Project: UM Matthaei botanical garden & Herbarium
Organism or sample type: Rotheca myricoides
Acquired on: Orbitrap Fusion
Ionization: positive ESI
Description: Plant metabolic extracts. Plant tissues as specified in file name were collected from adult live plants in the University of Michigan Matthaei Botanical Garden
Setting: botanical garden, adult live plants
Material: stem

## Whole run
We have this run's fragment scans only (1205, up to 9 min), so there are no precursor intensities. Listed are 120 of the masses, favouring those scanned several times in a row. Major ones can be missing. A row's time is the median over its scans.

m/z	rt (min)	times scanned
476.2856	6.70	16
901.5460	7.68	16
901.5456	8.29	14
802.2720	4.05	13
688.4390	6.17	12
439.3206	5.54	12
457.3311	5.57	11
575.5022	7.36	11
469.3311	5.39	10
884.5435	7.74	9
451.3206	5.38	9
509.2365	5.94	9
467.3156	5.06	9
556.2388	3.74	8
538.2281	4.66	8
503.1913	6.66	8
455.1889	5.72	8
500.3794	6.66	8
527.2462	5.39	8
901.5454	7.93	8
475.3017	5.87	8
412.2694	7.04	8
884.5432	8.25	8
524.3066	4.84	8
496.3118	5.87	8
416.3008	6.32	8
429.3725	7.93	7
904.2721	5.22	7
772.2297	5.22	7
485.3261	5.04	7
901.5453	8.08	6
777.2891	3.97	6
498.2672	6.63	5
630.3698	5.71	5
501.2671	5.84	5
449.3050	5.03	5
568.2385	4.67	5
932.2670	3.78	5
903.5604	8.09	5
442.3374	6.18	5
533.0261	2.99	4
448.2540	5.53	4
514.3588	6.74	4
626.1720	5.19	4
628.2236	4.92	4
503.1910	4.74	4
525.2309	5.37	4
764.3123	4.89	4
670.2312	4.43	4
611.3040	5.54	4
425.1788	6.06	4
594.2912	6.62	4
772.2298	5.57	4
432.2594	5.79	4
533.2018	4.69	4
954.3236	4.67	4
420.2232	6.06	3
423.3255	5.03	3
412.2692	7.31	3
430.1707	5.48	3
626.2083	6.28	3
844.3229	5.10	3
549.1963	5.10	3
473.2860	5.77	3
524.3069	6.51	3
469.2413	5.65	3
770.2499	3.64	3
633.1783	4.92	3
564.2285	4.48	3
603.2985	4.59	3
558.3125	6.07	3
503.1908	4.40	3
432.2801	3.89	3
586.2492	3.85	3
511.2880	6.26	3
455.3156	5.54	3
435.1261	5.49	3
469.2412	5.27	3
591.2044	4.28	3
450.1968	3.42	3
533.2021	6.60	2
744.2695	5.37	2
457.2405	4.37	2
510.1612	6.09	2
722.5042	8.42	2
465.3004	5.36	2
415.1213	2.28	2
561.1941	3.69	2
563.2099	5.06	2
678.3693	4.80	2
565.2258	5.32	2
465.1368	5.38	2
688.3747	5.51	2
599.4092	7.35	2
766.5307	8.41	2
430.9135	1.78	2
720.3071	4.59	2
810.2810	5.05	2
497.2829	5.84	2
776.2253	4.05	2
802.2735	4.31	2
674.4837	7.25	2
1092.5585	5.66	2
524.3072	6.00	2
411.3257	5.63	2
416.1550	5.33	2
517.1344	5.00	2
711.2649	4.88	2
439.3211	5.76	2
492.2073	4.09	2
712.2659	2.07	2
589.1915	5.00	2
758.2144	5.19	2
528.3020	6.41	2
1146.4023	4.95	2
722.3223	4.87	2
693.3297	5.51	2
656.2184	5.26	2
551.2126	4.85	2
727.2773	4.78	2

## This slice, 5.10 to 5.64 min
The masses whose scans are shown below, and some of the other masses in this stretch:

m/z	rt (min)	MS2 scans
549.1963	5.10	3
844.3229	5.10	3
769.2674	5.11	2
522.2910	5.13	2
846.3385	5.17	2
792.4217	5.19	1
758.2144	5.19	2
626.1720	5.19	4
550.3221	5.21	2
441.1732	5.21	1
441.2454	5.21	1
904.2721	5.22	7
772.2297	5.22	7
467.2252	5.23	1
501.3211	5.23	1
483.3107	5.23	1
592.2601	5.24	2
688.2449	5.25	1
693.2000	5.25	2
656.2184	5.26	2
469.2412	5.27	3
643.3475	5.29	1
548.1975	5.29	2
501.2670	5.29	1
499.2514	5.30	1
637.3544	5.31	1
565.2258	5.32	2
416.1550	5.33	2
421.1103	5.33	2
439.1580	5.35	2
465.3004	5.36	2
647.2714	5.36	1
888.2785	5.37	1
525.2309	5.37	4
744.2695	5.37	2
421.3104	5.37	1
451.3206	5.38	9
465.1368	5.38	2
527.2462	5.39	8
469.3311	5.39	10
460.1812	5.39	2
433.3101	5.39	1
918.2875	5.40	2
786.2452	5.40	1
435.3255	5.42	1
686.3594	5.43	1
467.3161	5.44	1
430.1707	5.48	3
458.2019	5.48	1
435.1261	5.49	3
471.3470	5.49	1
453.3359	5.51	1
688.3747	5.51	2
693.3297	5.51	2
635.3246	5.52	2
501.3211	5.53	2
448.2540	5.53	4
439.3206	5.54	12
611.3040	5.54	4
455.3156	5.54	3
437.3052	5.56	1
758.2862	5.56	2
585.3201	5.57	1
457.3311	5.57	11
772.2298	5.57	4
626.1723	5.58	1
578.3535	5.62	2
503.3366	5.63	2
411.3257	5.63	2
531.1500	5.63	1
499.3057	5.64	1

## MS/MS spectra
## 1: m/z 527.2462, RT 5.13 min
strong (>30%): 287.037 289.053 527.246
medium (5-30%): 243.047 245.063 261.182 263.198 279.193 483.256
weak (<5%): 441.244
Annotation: C24H40NaO11+; most likely C24H40O11 as [M+Na]+. No structure assigned. Estimated probability 0.89.
Annotated peaks: 243.047 C8H12NaO7+; 245.063 C8H14NaO7+; 261.182 C15H26NaO2+; 263.198 C15H28NaO2+; 279.193 C15H28NaO3+; 287.037 C9H12NaO9+; 289.053 C9H14NaO9+; 483.256 C23H40NaO9+ (loss of CO2); 527.246 C24H40NaO11+ (precursor)

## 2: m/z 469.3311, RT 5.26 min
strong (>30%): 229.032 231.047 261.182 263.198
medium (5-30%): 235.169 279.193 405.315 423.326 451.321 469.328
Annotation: Ion formula probably C30H45O4+.

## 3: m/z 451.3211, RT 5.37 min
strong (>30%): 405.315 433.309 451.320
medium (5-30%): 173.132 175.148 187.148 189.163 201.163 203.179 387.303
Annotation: [M+H]+ of C30H42O3; best candidate, uncertain: Dysolenticin B, CC(C)=CC1C=C(C2CCC3(C)C4=CCC5C(C)(C)C(=O)CCC5(C)C4CCC23C)C(=O)O1. Estimated probability 0.69. Class: Prenol lipids.
Annotated peaks: 173.132 C13H17+; 175.148 C13H19+; 187.148 C14H19+; 189.163 C14H21+; 201.163 C15H21+; 203.179 C15H23+; 405.315 C29H41O+ (loss of CH2O2); 433.309 C30H41O2+ (loss of H2O); 451.320 C30H43O3+ (precursor)
Chance of each structure for C30H42O3 [M+H]+: Dysolenticin B, CC(C)=CC1C=C(C2CCC3(C)C4=CCC5C(C)(C)C(=O)CCC5(C)C4CCC23C)C(=O)O1 69%; none of these 31%

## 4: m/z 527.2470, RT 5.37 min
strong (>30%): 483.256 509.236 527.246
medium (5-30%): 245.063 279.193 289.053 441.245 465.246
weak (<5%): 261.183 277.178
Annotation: C24H40NaO11+; most likely C24H40O11 as [M+Na]+. No structure assigned. Estimated probability 0.74.
Annotated peaks: 245.063 C8H14NaO7+; 261.183 C15H26NaO2+; 277.178 C15H26NaO3+; 279.193 C15H28NaO3+; 289.053 C9H14NaO9+; 441.245 C21H38NaO8+ (loss of C3H2O3); 465.246 C23H38NaO8+ (loss of CH2O3); 483.256 C23H40NaO9+ (loss of CO2); 509.236 C24H38NaO10+ (loss of H2O); 527.246 C24H40NaO11+ (precursor)

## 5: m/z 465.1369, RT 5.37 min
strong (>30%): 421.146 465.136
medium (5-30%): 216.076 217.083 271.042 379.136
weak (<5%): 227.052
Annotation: C20H26NaO11+; most likely C20H26O11 as [M+Na]+. No structure assigned. Estimated probability 0.97.
Annotated peaks: 216.076 C11H13NaO3+•; 217.083 C11H14NaO3+; 227.052 C8H12NaO6+; 271.042 C9H12NaO8+; 379.136 C17H24NaO8+ (loss of C3H2O3); 421.146 C19H26NaO9+ (loss of CO2); 465.136 C20H26NaO11+ (precursor)
Chance of each structure for C20H26O11 [M+Na]+: CC=Cc1cc(OC)c(OC2OC(COC(=O)CC(=O)O)C(O)C(O)C2O)c(OC)c1 (in silico) 18%; none of these 82%

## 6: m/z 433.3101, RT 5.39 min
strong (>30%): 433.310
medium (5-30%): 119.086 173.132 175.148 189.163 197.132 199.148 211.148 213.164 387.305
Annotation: Elutes with scan 3, and the two masses fit one molecule, C30H42O3, as [M+H]+ there and [M+H-H2O]+ here. The ion is then C30H41O2+.
Annotated peaks: 119.086 C9H11+; 173.132 C13H17+; 175.148 C13H19+; 189.163 C14H21+; 197.132 C15H17+; 199.148 C15H19+; 211.148 C16H19+; 213.164 C16H21+; 387.305 C29H39+ (loss of CH2O2); 433.310 C30H41O2+ (precursor)

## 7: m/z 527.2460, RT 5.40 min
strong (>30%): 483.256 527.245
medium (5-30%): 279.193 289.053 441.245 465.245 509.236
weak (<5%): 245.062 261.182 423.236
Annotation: C24H40NaO11+; most likely C24H40O11 as [M+Na]+. No structure assigned. Estimated probability 0.74.
Annotated peaks: 245.062 C8H14NaO7+; 261.182 C15H26NaO2+; 279.193 C15H28NaO3+; 289.053 C9H14NaO9+; 423.236 C21H36NaO7+; 441.245 C21H38NaO8+ (loss of C3H2O3); 465.245 C23H38NaO8+ (loss of CH2O3); 483.256 C23H40NaO9+ (loss of CO2); 509.236 C24H38NaO10+ (loss of H2O); 527.245 C24H40NaO11+ (precursor)

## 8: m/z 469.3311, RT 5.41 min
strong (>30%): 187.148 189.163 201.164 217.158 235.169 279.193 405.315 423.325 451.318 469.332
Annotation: Ion formula C30H45O4+; adduct and structure open. Estimated probability 1.00. Class: Prenol lipids.
Annotated peaks: 187.148 C14H19+; 189.163 C14H21+; 201.164 C15H21+; 217.158 C15H21O+; 235.169 C15H23O2+; 405.315 C29H41O+ (loss of CH2O2 + H2O); 423.325 C29H43O2+ (loss of CH2O2); 469.332 C30H45O4+ (precursor)

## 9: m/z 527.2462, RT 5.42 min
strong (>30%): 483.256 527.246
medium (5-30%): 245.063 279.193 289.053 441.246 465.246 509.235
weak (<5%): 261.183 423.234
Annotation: C24H40NaO11+; most likely C24H40O11 as [M+Na]+. No structure assigned. Estimated probability 0.74.
Annotated peaks: 245.063 C8H14NaO7+; 261.183 C15H26NaO2+; 279.193 C15H28NaO3+; 289.053 C9H14NaO9+; 441.246 C21H38NaO8+ (loss of C3H2O3); 465.246 C23H38NaO8+ (loss of CH2O3); 483.256 C23H40NaO9+ (loss of CO2); 509.235 C24H38NaO10+ (loss of H2O); 527.246 C24H40NaO11+ (precursor)

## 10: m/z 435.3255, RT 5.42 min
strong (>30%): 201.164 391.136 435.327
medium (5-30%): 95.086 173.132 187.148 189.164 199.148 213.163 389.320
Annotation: Ion formula C30H43O2+; adduct and structure open. Estimated probability 1.00. Class: Prenol lipids.
Annotated peaks: 95.086 C7H11+; 173.132 C13H17+; 187.148 C14H19+; 189.164 C14H21+; 199.148 C15H19+; 201.164 C15H21+; 213.163 C16H21+; 389.320 C29H41+ (loss of CH2O2); 435.327 C30H43O2+ (precursor)

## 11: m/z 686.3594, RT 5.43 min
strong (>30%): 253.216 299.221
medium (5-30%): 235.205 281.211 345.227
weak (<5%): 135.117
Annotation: Candidate ion formulas, none certain: C30H56NO16+ 0.82. Top candidate: [M+NH4]+ of C30H52O16. Under C30H56NO16+: peaks explained: 345.227 C18H33O6+, 299.221 C17H31O4+, 281.211 C17H29O3+, 253.216 C16H29O2+, 235.205 C16H27O+, 135.117 C10H15+. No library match.

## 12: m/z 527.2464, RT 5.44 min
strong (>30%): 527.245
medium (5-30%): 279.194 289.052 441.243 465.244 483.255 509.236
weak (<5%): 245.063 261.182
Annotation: C24H40NaO11+; most likely C24H40O11 as [M+Na]+. No structure assigned. Estimated probability 0.73.
Annotated peaks: 245.063 C8H14NaO7+; 261.182 C15H26NaO2+; 279.194 C15H28NaO3+; 289.052 C9H14NaO9+; 509.236 C24H38NaO10+ (loss of H2O); 527.245 C24H40NaO11+ (precursor)

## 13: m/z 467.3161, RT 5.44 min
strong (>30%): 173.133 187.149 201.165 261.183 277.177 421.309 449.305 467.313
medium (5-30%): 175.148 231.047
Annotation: Ion formula probably C30H43O4+. Estimated probability 0.86.
Annotated peaks: 173.133 C13H17+; 175.148 C13H19+; 187.149 C14H19+; 201.165 C15H21+; 421.309 C29H41O2+ (loss of CH2O2); 449.305 C30H41O3+ (loss of H2O); 467.313 C30H43O4+ (precursor)

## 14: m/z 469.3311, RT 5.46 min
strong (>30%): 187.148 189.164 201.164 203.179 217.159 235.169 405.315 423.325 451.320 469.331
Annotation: Ion formula C30H45O4+; adduct and structure open. Estimated probability 1.00. Class: Prenol lipids.
Annotated peaks: 187.148 C14H19+; 189.164 C14H21+; 201.164 C15H21+; 203.179 C15H23+; 217.159 C15H21O+; 235.169 C15H23O2+; 405.315 C29H41O+ (loss of CH2O2 + H2O); 423.325 C29H43O2+ (loss of CH2O2); 451.320 C30H43O3+ (loss of H2O); 469.331 C30H45O4+ (precursor)

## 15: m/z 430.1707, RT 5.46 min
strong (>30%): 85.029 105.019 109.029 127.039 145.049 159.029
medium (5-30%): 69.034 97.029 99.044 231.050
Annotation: Tentatively C=CCc1ccc(OC2OC(COC(=O)CC(=O)O)C(O)C(O)C2O)c(OC)c1 or a related isomer (C19H24O10, [M+NH4]+). Estimated probability 0.50.
Annotated peaks: 69.034 C4H5O+; 85.029 C4H5O2+; 97.029 C5H5O2+; 99.044 C5H7O2+; 105.019 C3H5O4+; 109.029 C6H5O2+; 127.039 C6H7O3+; 145.049 C6H9O4+; 159.029 C6H7O5+; 231.050 C9H11O7+
Chance of each structure for C19H24O10 [M+NH4]+: C=CCc1ccc(OC2OC(COC(=O)CC(=O)O)C(O)C(O)C2O)c(OC)c1 26%; none of these 74%

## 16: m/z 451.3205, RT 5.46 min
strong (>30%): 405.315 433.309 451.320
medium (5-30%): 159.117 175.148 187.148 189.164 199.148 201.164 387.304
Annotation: Formula C30H42O3, ion [M+H]+. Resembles Dysolenticin B (CC(C)=CC1C=C(C2CCC3(C)C4=CCC5C(C)(C)C(=O)CCC5(C)C4CCC23C)C(=O)O1) but not peak for peak; possibly an isomer. Compound class: Prenol lipids.
Annotated peaks: 159.117 C12H15+; 175.148 C13H19+; 187.148 C14H19+; 189.164 C14H21+; 199.148 C15H19+; 201.164 C15H21+; 387.304 C29H39+ (loss of CH2O2 + H2O); 405.315 C29H41O+ (loss of CH2O2); 433.309 C30H41O2+ (loss of H2O); 451.320 C30H43O3+ (precursor)

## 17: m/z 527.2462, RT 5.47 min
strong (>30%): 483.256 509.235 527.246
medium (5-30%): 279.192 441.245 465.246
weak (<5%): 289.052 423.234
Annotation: C24H40NaO11+; most likely C24H40O11 as [M+Na]+. No structure assigned. Estimated probability 0.74.
Annotated peaks: 279.192 C15H28NaO3+; 423.234 C21H36NaO7+; 441.245 C21H38NaO8+ (loss of C3H2O3); 465.246 C23H38NaO8+ (loss of CH2O3); 483.256 C23H40NaO9+ (loss of CO2); 509.235 C24H38NaO10+ (loss of H2O); 527.246 C24H40NaO11+ (precursor)

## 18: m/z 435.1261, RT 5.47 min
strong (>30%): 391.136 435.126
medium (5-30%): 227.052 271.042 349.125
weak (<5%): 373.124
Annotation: Elutes with scan 15, and together they fit one molecule, C19H24O10, as [M+NH4]+ there and [M+Na]+ here. So this ion is probably C19H24NaO10+.
Annotated peaks: 227.052 C8H12NaO6+; 271.042 C9H12NaO8+; 349.125 C16H22NaO7+ (loss of C3H2O3); 391.136 C18H24NaO8+ (loss of CO2); 435.126 C19H24NaO10+ (precursor)
Chance of each structure for C19H24O10 [M+Na]+: C=CCc1ccc(OC2OC(COC(=O)CC(=O)O)C(O)C(O)C2O)c(OC)c1 45%; none of these 55%

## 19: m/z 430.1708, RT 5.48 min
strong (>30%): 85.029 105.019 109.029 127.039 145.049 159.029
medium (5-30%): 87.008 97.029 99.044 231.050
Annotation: Tentatively C=CCc1ccc(OC2OC(COC(=O)CC(=O)O)C(O)C(O)C2O)c(OC)c1 or a related isomer (C19H24O10, [M+NH4]+). Estimated probability 0.50.
Annotated peaks: 85.029 C4H5O2+; 87.008 C3H3O3+; 97.029 C5H5O2+; 99.044 C5H7O2+; 105.019 C3H5O4+; 109.029 C6H5O2+; 127.039 C6H7O3+; 145.049 C6H9O4+; 159.029 C6H7O5+; 231.050 C9H11O7+
Chance of each structure for C19H24O10 [M+NH4]+: C=CCc1ccc(OC2OC(COC(=O)CC(=O)O)C(O)C(O)C2O)c(OC)c1 26%; none of these 74%

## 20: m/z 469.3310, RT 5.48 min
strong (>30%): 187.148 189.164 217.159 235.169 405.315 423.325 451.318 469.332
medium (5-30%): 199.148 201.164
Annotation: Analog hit: Dysolenticin B | CC(C)=CC1C=C(C2CCC3(C)C4=CCC5C(C)(C)C(=O)CCC5(C)C4CCC23C)C(=O)O1 | [M+H]+ | delta +18.0106 | +H2O. That gives C30H45O4+. Treat the relationship as a lead only.
Annotated peaks: 187.148 C14H19+; 189.164 C14H21+; 199.148 C15H19+; 201.164 C15H21+; 217.159 C15H21O+; 235.169 C15H23O2+; 405.315 C29H41O+ (loss of CH2O2 + H2O); 423.325 C29H43O2+ (loss of CH2O2); 469.332 C30H45O4+ (precursor)

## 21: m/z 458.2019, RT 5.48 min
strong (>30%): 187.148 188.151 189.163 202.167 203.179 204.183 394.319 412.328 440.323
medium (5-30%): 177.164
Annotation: Ion formula C21H32NO10+; adduct and structure open. This scan alone may not settle the call. Much of the strong signal is not assigned to this ion.

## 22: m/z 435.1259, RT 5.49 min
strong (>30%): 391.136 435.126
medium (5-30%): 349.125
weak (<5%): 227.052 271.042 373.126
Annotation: Appears at about the same time as scan 15, and together they fit one molecule, C19H24O10, as [M+NH4]+ there and [M+Na]+ here. The ion is then C19H24NaO10+.
Annotated peaks: 271.042 C9H12NaO8+; 373.126 C18H22NaO7+ (loss of CH2O3); 391.136 C18H24NaO8+ (loss of CO2); 435.126 C19H24NaO10+ (precursor)
Chance of each structure for C19H24O10 [M+Na]+: C=CCc1ccc(OC2OC(COC(=O)CC(=O)O)C(O)C(O)C2O)c(OC)c1 45%; none of these 55%

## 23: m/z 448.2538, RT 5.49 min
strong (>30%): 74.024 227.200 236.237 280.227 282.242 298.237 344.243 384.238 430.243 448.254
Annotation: Ion formula C21H38NO9+; adduct and structure open. Estimated probability 0.97. Class: Carboxylic acids and derivatives.
Annotated peaks: 74.024 C2H4NO2+; 227.200 C14H27O2+; 236.237 C16H30N+; 280.227 C17H30NO2+; 282.242 C17H32NO2+; 298.237 C17H32NO3+; 344.243 C18H34NO5+; 384.238 C20H34NO6+ (loss of CH2O2 + H2O); 430.243 C21H36NO8+ (loss of H2O); 448.254 C21H38NO9+ (precursor)

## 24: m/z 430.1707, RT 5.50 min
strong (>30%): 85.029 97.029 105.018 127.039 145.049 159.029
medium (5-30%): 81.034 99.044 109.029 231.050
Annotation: Tentatively C=CCc1ccc(OC2OC(COC(=O)CC(=O)O)C(O)C(O)C2O)c(OC)c1 or a related isomer (C19H24O10, [M+NH4]+). Estimated probability 0.50.
Annotated peaks: 81.034 C5H5O+; 85.029 C4H5O2+; 97.029 C5H5O2+; 99.044 C5H7O2+; 105.018 C3H5O4+; 109.029 C6H5O2+; 127.039 C6H7O3+; 145.049 C6H9O4+; 159.029 C6H7O5+; 231.050 C9H11O7+
Chance of each structure for C19H24O10 [M+NH4]+: C=CCc1ccc(OC2OC(COC(=O)CC(=O)O)C(O)C(O)C2O)c(OC)c1 26%; none of these 74%

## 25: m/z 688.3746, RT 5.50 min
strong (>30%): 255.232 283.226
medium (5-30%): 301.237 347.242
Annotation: Candidate ion formulas, none certain: C30H58NO16+ 0.78; C43H50N3O5+ 0.19. Top candidate: [M+NH4]+ of C30H54O16. Under C30H58NO16+: fragments: 347.242 C18H35O6+, 301.237 C17H33O4+, 283.226 C17H31O3+, 255.232 C16H31O2+. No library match.

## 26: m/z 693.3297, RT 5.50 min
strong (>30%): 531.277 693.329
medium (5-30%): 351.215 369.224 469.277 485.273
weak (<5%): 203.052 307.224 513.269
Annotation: Losses from the precursor: C6H10O5 to 531.277, C12H20O10 to 369.224. No formula scored well. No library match.

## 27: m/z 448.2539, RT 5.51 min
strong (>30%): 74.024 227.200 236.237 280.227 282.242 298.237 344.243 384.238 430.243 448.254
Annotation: C21H38NO9+; most likely C21H37NO9 as [M+H]+. No structure assigned. Estimated probability 0.96. Class: Carboxylic acids and derivatives.
Annotated peaks: 74.024 C2H4NO2+; 227.200 C14H27O2+; 236.237 C16H30N+; 280.227 C17H30NO2+; 282.242 C17H32NO2+; 298.237 C17H32NO3+; 344.243 C18H34NO5+; 384.238 C20H34NO6+ (loss of CH2O2 + H2O); 430.243 C21H36NO8+ (loss of H2O); 448.254 C21H38NO9+ (precursor)

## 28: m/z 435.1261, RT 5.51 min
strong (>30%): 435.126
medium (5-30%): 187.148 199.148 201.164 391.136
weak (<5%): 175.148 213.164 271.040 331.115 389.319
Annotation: Appears at about the same time as scan 15, and together they fit one molecule, C19H24O10, as [M+NH4]+ there and [M+Na]+ here. So this ion is probably C19H24NaO10+.
Annotated peaks: 175.148 C13H19+; 187.148 C14H19+; 199.148 C15H19+; 201.164 C15H21+; 331.115 C16H20NaO6+; 391.136 C18H24NaO8+ (loss of CO2); 435.126 C19H24NaO10+ (precursor)
Chance of each structure for C19H24O10 [M+Na]+: C=CCc1ccc(OC2OC(COC(=O)CC(=O)O)C(O)C(O)C2O)c(OC)c1 24%; none of these 76%

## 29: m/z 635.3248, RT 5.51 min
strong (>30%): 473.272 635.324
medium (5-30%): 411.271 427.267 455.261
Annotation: C28H52NaO14+; most likely C28H52O14 as [M+Na]+. No structure assigned. Estimated probability 0.92.
Annotated peaks: 411.271 C21H40NaO6+; 427.267 C21H40NaO7+; 455.261 C22H40NaO8+; 473.272 C22H42NaO9+; 635.324 C28H52NaO14+ (precursor)
Chance of each structure for C28H52O14 [M+Na]+: CC(CCCCCCCCCCCC(CC(=O)O)OC1OC(CO)C(O)C(O)C1O)OC1OC(CO)C(O)C(O)C1O (in silico) 6%; O=C(O)C(O)CCCCCCCCCCCCCCOC1OC(CO)C(OC2OC(CO)C(O)C(O)C2O)C(O)C1O 5%; O=C(O)CCCCCCCCCCCCCC(O)COC1OC(CO)C(OC2OC(CO)C(O)C(O)C2O)C(O)C1O 4%; none of these 85%

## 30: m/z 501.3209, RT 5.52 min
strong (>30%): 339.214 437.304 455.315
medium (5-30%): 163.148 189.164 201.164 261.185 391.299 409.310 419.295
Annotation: C30H45O6+; most likely C30H44O6 as [M+H]+. No structure assigned. Estimated probability 0.77.
Annotated peaks: 163.148 C12H19+; 189.164 C14H21+; 201.164 C15H21+; 261.185 C17H25O2+; 391.299 C28H39O+; 409.310 C28H41O2+ (loss of C2H4O4); 419.295 C29H39O2+; 437.304 C29H41O3+ (loss of CH2O2 + H2O); 455.315 C29H43O4+ (loss of CH2O2)

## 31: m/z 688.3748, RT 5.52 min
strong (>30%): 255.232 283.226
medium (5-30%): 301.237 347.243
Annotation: Candidate ion formulas, none certain: C30H58NO16+ 0.88. Top candidate: [M+NH4]+ of C30H54O16. Under C30H58NO16+: fragments: 347.243 C18H35O6+, 301.237 C17H33O4+, 283.226 C17H31O3+, 255.232 C16H31O2+. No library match.

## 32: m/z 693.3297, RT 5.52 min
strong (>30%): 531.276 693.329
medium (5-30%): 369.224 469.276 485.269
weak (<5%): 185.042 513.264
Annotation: Losses from the precursor: C6H10O5 to 531.276, C12H20O10 to 369.224. No formula scored well. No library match.

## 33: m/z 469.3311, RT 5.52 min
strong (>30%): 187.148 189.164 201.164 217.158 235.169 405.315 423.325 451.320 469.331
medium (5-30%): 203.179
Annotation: Ion formula C30H45O4+; adduct and structure open. Estimated probability 1.00. Class: Prenol lipids.
Annotated peaks: 187.148 C14H19+; 189.164 C14H21+; 201.164 C15H21+; 203.179 C15H23+; 217.158 C15H21O+; 235.169 C15H23O2+; 405.315 C29H41O+ (loss of CH2O2 + H2O); 451.320 C30H43O3+ (loss of H2O); 469.331 C30H45O4+ (precursor)

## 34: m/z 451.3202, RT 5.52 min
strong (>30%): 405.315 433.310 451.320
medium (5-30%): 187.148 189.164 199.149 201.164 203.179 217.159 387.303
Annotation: C30H42O3, [M+H]+: Dysolenticin B or an isomer (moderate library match). CC(C)=CC1C=C(C2CCC3(C)C4=CCC5C(C)(C)C(=O)CCC5(C)C4CCC23C)C(=O)O1. (Lipids and lipid-like molecules > Prenol lipids).
Annotated peaks: 187.148 C14H19+; 189.164 C14H21+; 199.149 C15H19+; 201.164 C15H21+; 203.179 C15H23+; 217.159 C15H21O+; 405.315 C29H41O+ (loss of CH2O2); 433.310 C30H41O2+ (loss of H2O); 451.320 C30H43O3+ (precursor)

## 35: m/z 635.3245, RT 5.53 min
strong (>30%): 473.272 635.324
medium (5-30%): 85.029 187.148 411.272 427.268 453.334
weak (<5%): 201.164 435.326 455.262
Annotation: C28H52NaO14+; most likely C28H52O14 as [M+Na]+. No structure assigned. This scan alone may not settle the call. Estimated probability 0.90.
Annotated peaks: 85.029 C4H5O2+; 187.148 C14H19+; 201.164 C15H21+; 411.272 C21H40NaO6+; 427.268 C21H40NaO7+; 455.262 C22H40NaO8+; 473.272 C22H42NaO9+; 635.324 C28H52NaO14+ (precursor)
Chance of each structure for C28H52O14 [M+Na]+: CC(CCCCCCCCCCCC(CC(=O)O)OC1OC(CO)C(O)C(O)C1O)OC1OC(CO)C(O)C(O)C1O (in silico) 5%; O=C(O)C(O)CCCCCCCCCCCCCCOC1OC(CO)C(OC2OC(CO)C(O)C(O)C2O)C(O)C1O 4%; O=C(O)CCCCCCCCCCCCCC(O)COC1OC(CO)C(OC2OC(CO)C(O)C(O)C2O)C(O)C1O 4%; none of these 87%

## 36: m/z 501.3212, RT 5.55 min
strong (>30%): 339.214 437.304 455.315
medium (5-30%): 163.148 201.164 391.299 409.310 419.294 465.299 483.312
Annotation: C30H45O6+; most likely C30H44O6 as [M+H]+. No structure assigned. Estimated probability 0.78.
Annotated peaks: 163.148 C12H19+; 201.164 C15H21+; 391.299 C28H39O+; 409.310 C28H41O2+ (loss of C2H4O4); 419.294 C29H39O2+; 437.304 C29H41O3+ (loss of CH2O2 + H2O); 455.315 C29H43O4+ (loss of CH2O2); 483.312 C30H43O5+ (loss of H2O)

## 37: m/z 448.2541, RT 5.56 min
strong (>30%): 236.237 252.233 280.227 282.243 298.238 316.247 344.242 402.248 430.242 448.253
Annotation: C21H38NO9+; most likely C21H37NO9 as [M+H]+. No structure assigned. Estimated probability 0.96. Class: Carboxylic acids and derivatives.
Annotated peaks: 236.237 C16H30N+; 252.233 C16H30NO+; 280.227 C17H30NO2+; 282.243 C17H32NO2+; 298.238 C17H32NO3+; 402.248 C20H36NO7+ (loss of CH2O2); 448.253 C21H38NO9+ (precursor)

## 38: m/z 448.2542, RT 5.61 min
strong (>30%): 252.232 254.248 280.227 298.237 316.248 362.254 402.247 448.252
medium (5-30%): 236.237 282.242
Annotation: C21H38NO9+; most likely C21H37NO9 as [M+H]+. No structure assigned. Estimated probability 0.96. Class: Carboxylic acids and derivatives.
Annotated peaks: 236.237 C16H30N+; 252.232 C16H30NO+; 254.248 C16H32NO+; 280.227 C17H30NO2+; 282.242 C17H32NO2+; 298.237 C17H32NO3+; 316.248 C17H34NO4+; 362.254 C18H36NO6+ (loss of C3H2O3); 448.252 C21H38NO9+ (precursor)

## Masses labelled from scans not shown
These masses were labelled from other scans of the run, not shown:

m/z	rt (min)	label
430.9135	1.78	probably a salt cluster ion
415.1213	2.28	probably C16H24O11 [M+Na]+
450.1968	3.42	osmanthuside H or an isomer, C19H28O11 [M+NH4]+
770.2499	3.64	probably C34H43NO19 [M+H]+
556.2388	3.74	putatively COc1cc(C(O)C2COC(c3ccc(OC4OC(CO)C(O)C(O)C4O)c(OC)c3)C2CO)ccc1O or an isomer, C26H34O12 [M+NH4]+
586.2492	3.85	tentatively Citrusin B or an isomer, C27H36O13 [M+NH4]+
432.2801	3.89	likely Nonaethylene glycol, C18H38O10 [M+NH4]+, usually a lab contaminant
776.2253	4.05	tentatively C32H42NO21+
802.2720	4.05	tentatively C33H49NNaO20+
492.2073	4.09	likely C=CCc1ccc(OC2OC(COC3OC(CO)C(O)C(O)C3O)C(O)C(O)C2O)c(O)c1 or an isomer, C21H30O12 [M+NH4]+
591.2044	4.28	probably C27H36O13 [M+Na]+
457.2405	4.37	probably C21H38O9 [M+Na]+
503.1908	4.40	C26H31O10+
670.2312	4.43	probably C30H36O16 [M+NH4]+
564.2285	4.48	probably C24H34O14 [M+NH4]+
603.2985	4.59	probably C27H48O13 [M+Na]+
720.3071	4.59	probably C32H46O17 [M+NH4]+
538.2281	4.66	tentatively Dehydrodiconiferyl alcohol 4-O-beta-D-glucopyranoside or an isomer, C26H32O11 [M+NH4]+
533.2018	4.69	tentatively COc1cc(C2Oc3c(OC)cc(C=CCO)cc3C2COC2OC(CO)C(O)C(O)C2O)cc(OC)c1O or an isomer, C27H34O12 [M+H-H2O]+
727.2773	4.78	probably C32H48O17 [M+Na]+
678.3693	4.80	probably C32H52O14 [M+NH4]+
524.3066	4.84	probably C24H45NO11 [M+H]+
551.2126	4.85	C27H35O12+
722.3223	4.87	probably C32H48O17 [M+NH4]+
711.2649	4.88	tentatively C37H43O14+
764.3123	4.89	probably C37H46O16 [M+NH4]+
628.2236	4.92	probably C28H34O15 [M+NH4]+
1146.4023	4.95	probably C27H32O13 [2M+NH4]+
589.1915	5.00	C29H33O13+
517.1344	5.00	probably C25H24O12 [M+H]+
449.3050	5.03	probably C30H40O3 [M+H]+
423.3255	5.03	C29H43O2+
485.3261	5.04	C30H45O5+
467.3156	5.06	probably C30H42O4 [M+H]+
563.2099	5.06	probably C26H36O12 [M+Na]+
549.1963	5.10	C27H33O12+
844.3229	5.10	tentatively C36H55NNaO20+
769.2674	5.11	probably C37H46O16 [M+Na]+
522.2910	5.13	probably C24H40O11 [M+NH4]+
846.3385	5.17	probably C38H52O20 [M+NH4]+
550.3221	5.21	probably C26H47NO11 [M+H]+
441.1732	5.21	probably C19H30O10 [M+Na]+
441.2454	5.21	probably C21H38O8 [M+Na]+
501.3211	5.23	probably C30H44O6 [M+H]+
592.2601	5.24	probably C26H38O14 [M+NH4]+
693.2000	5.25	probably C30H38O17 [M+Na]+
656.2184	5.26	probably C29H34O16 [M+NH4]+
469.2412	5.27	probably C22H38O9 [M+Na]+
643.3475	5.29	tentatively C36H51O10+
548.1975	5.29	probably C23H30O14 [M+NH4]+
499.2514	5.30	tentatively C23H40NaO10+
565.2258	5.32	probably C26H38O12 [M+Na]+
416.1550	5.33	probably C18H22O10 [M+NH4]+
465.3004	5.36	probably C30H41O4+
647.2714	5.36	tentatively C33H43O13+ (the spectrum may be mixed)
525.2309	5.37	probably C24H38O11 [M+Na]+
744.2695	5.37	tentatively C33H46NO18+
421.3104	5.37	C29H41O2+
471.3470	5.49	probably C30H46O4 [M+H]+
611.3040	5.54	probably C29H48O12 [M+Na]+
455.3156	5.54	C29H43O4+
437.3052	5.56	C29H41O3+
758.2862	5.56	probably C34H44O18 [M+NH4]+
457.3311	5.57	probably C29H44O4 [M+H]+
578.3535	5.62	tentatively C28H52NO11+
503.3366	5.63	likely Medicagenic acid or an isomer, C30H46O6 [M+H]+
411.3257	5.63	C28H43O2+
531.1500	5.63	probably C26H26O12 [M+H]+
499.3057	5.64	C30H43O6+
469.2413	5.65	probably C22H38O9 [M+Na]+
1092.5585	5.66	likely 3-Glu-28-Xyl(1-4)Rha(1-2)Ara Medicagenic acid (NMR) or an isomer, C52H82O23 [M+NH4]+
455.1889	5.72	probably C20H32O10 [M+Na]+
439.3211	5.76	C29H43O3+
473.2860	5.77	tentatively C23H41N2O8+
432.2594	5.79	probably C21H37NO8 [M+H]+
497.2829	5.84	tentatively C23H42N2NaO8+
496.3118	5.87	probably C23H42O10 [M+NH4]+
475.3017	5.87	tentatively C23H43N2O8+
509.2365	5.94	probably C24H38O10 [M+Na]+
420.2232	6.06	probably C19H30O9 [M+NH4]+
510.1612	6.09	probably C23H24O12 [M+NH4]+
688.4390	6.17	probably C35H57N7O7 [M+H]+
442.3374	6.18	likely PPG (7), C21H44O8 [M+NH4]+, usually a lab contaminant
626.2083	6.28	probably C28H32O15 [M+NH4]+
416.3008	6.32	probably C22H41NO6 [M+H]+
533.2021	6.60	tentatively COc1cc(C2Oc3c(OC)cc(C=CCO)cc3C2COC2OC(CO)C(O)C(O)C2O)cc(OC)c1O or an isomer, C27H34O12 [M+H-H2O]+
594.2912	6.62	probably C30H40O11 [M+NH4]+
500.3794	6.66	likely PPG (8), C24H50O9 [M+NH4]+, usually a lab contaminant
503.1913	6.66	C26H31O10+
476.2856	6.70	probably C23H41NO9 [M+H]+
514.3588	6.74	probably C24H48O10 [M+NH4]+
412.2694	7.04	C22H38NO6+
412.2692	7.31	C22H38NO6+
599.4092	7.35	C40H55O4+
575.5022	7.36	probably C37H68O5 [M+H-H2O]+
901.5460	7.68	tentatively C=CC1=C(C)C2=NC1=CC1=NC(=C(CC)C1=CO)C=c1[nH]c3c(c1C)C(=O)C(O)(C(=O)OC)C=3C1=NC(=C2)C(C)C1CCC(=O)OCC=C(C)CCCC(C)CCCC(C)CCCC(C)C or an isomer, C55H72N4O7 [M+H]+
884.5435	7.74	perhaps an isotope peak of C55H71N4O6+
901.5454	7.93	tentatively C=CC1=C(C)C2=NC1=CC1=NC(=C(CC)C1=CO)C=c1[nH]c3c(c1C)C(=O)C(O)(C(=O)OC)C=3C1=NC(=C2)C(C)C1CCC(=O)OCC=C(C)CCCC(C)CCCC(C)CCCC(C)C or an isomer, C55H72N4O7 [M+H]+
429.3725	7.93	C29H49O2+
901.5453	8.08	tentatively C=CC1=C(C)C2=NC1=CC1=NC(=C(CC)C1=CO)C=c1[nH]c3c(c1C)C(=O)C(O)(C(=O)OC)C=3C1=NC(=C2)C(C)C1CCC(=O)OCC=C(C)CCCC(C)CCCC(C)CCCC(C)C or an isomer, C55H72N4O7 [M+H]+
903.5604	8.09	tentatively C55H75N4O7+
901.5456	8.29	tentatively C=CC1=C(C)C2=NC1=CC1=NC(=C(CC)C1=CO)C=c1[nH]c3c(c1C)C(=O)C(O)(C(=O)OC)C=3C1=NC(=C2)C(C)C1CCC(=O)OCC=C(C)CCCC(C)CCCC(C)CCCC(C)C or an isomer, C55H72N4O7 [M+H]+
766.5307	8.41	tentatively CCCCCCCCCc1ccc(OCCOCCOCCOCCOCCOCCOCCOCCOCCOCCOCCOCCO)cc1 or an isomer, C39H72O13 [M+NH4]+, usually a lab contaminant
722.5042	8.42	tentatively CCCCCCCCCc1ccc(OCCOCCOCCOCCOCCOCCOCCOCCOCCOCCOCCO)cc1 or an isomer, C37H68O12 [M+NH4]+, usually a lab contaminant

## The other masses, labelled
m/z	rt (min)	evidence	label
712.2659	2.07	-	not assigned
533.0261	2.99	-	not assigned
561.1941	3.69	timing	probably [M+Na]+ of the molecule that gives 556.2388 (C26H34O12)
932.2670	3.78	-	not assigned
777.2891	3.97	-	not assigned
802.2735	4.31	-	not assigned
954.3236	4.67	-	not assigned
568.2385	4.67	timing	probably [M+NH4]+ of the molecule that gives 533.2018 (C27H34O12)
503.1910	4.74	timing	probably [M+H-H2O]+ of the molecule that gives 538.2281 (C26H32O11)
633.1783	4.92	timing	probably [M+Na]+ of the molecule that gives 628.2236 (C28H34O15)
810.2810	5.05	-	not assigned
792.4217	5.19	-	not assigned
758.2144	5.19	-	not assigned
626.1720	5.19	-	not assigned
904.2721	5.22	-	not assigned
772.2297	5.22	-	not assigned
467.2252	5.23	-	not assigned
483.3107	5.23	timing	probably [M+H-H2O]+ of the molecule that gives 501.3211 (C30H44O6)
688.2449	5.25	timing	probably [M+NH4]+ of the molecule that gives 693.2000 (C30H38O17)
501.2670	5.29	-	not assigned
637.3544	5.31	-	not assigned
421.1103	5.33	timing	probably [M+Na]+ of the molecule that gives 416.1550 (C18H22O10)
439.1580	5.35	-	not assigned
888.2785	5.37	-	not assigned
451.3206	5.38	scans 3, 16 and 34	tentatively Dysolenticin B, C30H42O3 [M+H]+
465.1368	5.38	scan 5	probably C20H26O11 [M+Na]+
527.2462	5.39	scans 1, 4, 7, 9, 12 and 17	probably C24H40O11 [M+Na]+
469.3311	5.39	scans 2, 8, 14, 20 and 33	tentatively C30H45O4+
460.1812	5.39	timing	probably [M+NH4]+ of the molecule that gives 465.1368 (C20H26O11)
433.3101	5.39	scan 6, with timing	probably [M+H-H2O]+ of the molecule that gives 451.3206 (tentatively Dysolenticin B)
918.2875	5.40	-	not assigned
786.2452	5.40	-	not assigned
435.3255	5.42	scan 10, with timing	probably [M+H-2H2O]+ of the molecule that gives 471.3470 (C30H46O4)
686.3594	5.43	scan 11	not assigned
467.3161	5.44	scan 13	tentatively C30H43O4+
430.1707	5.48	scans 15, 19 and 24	tentatively C=CCc1ccc(OC2OC(COC(=O)CC(=O)O)C(O)C(O)C2O)c(OC)c1 or an isomer, C19H24O10 [M+NH4]+
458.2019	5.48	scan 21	probably C21H32NO10+ (the spectrum may be mixed)
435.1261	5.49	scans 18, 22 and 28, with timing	probably [M+Na]+ of the molecule that gives 430.1707 (C19H24O10)
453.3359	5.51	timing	probably [M+H-H2O]+ of the molecule that gives 471.3470 (C30H46O4)
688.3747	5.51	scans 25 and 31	not assigned
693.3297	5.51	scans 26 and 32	not assigned
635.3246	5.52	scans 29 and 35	probably C28H52O14 [M+Na]+
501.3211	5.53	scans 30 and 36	probably C30H44O6 [M+H]+
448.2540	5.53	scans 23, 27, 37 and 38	probably C21H37NO9 [M+H]+
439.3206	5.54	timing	probably [M+H-H2O]+ of the molecule that gives 457.3311 (C29H44O4)
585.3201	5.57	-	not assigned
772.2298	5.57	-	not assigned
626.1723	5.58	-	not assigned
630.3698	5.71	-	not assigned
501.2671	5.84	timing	probably [M+Na]+ of the molecule that gives 496.3118 (C23H42O10)
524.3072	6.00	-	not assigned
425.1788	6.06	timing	probably [M+Na]+ of the molecule that gives 420.2232 (C19H30O9)
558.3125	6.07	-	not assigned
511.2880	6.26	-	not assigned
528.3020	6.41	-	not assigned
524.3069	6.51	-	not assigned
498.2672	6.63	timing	probably [M+Na]+ of the molecule that gives 476.2856 (C23H41NO9)
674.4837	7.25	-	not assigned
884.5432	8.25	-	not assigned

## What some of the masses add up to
- At 3.74 min, 2 masses probably come from one molecule, putatively COc1cc(C(O)C2COC(c3ccc(OC4OC(CO)C(O)C(O)C4O)c(OC)c3)C2CO)ccc1O or an isomer (C26H34O12): 556.2388 [M+NH4]+ and 561.1941 [M+Na]+.
- At 4.66 min, 2 masses probably come from one molecule, tentatively Dehydrodiconiferyl alcohol 4-O-beta-D-glucopyranoside or an isomer (C26H32O11): 538.2281 [M+NH4]+ and 503.1910 [M+H-H2O]+.
- At 4.69 min, 2 masses probably come from one molecule, tentatively COc1cc(C2Oc3c(OC)cc(C=CCO)cc3C2COC2OC(CO)C(O)C(O)C2O)cc(OC)c1O or an isomer (C27H34O12): 533.2018 [M+H-H2O]+ and 568.2385 [M+NH4]+.
- At 4.92 min, 2 masses probably come from one molecule, C28H34O15: 628.2236 [M+NH4]+ and 633.1783 [M+Na]+.
- At 5.23 min, 2 masses probably come from one molecule, C30H44O6: 501.3211 [M+H]+ and 483.3107 [M+H-H2O]+.
- At 5.25 min, 2 masses probably come from one molecule, C30H38O17: 693.2000 [M+Na]+ and 688.2449 [M+NH4]+.
- At 5.33 min, 2 masses probably come from one molecule, C18H22O10: 416.1550 [M+NH4]+ and 421.1103 [M+Na]+.
- At 5.38 min, 2 masses probably come from one molecule, tentatively Dysolenticin B (C30H42O3): 451.3206 [M+H]+ and 433.3101 [M+H-H2O]+.
- At 5.38 min, 2 masses probably come from one molecule, C20H26O11: 465.1368 [M+Na]+ and 460.1812 [M+NH4]+.
- At 5.48 min, 2 masses probably come from one molecule, tentatively C=CCc1ccc(OC2OC(COC(=O)CC(=O)O)C(O)C(O)C2O)c(OC)c1 or an isomer (C19H24O10): 430.1707 [M+NH4]+ and 435.1261 [M+Na]+.
- At 5.49 min, 3 masses probably come from one molecule, C30H46O4: 471.3470 [M+H]+, 453.3359 [M+H-H2O]+ and 435.3255 [M+H-2H2O]+.
- At 5.57 min, 2 masses probably come from one molecule, C29H44O4: 457.3311 [M+H]+ and 439.3206 [M+H-H2O]+.
- At 5.87 min, 2 masses probably come from one molecule, C23H42O10: 496.3118 [M+NH4]+ and 501.2671 [M+Na]+.
- At 6.06 min, 2 masses probably come from one molecule, C19H30O9: 420.2232 [M+NH4]+ and 425.1788 [M+Na]+.
- At 6.70 min, 2 masses probably come from one molecule, C23H41NO9: 476.2856 [M+H]+ and 498.2672 [M+Na]+.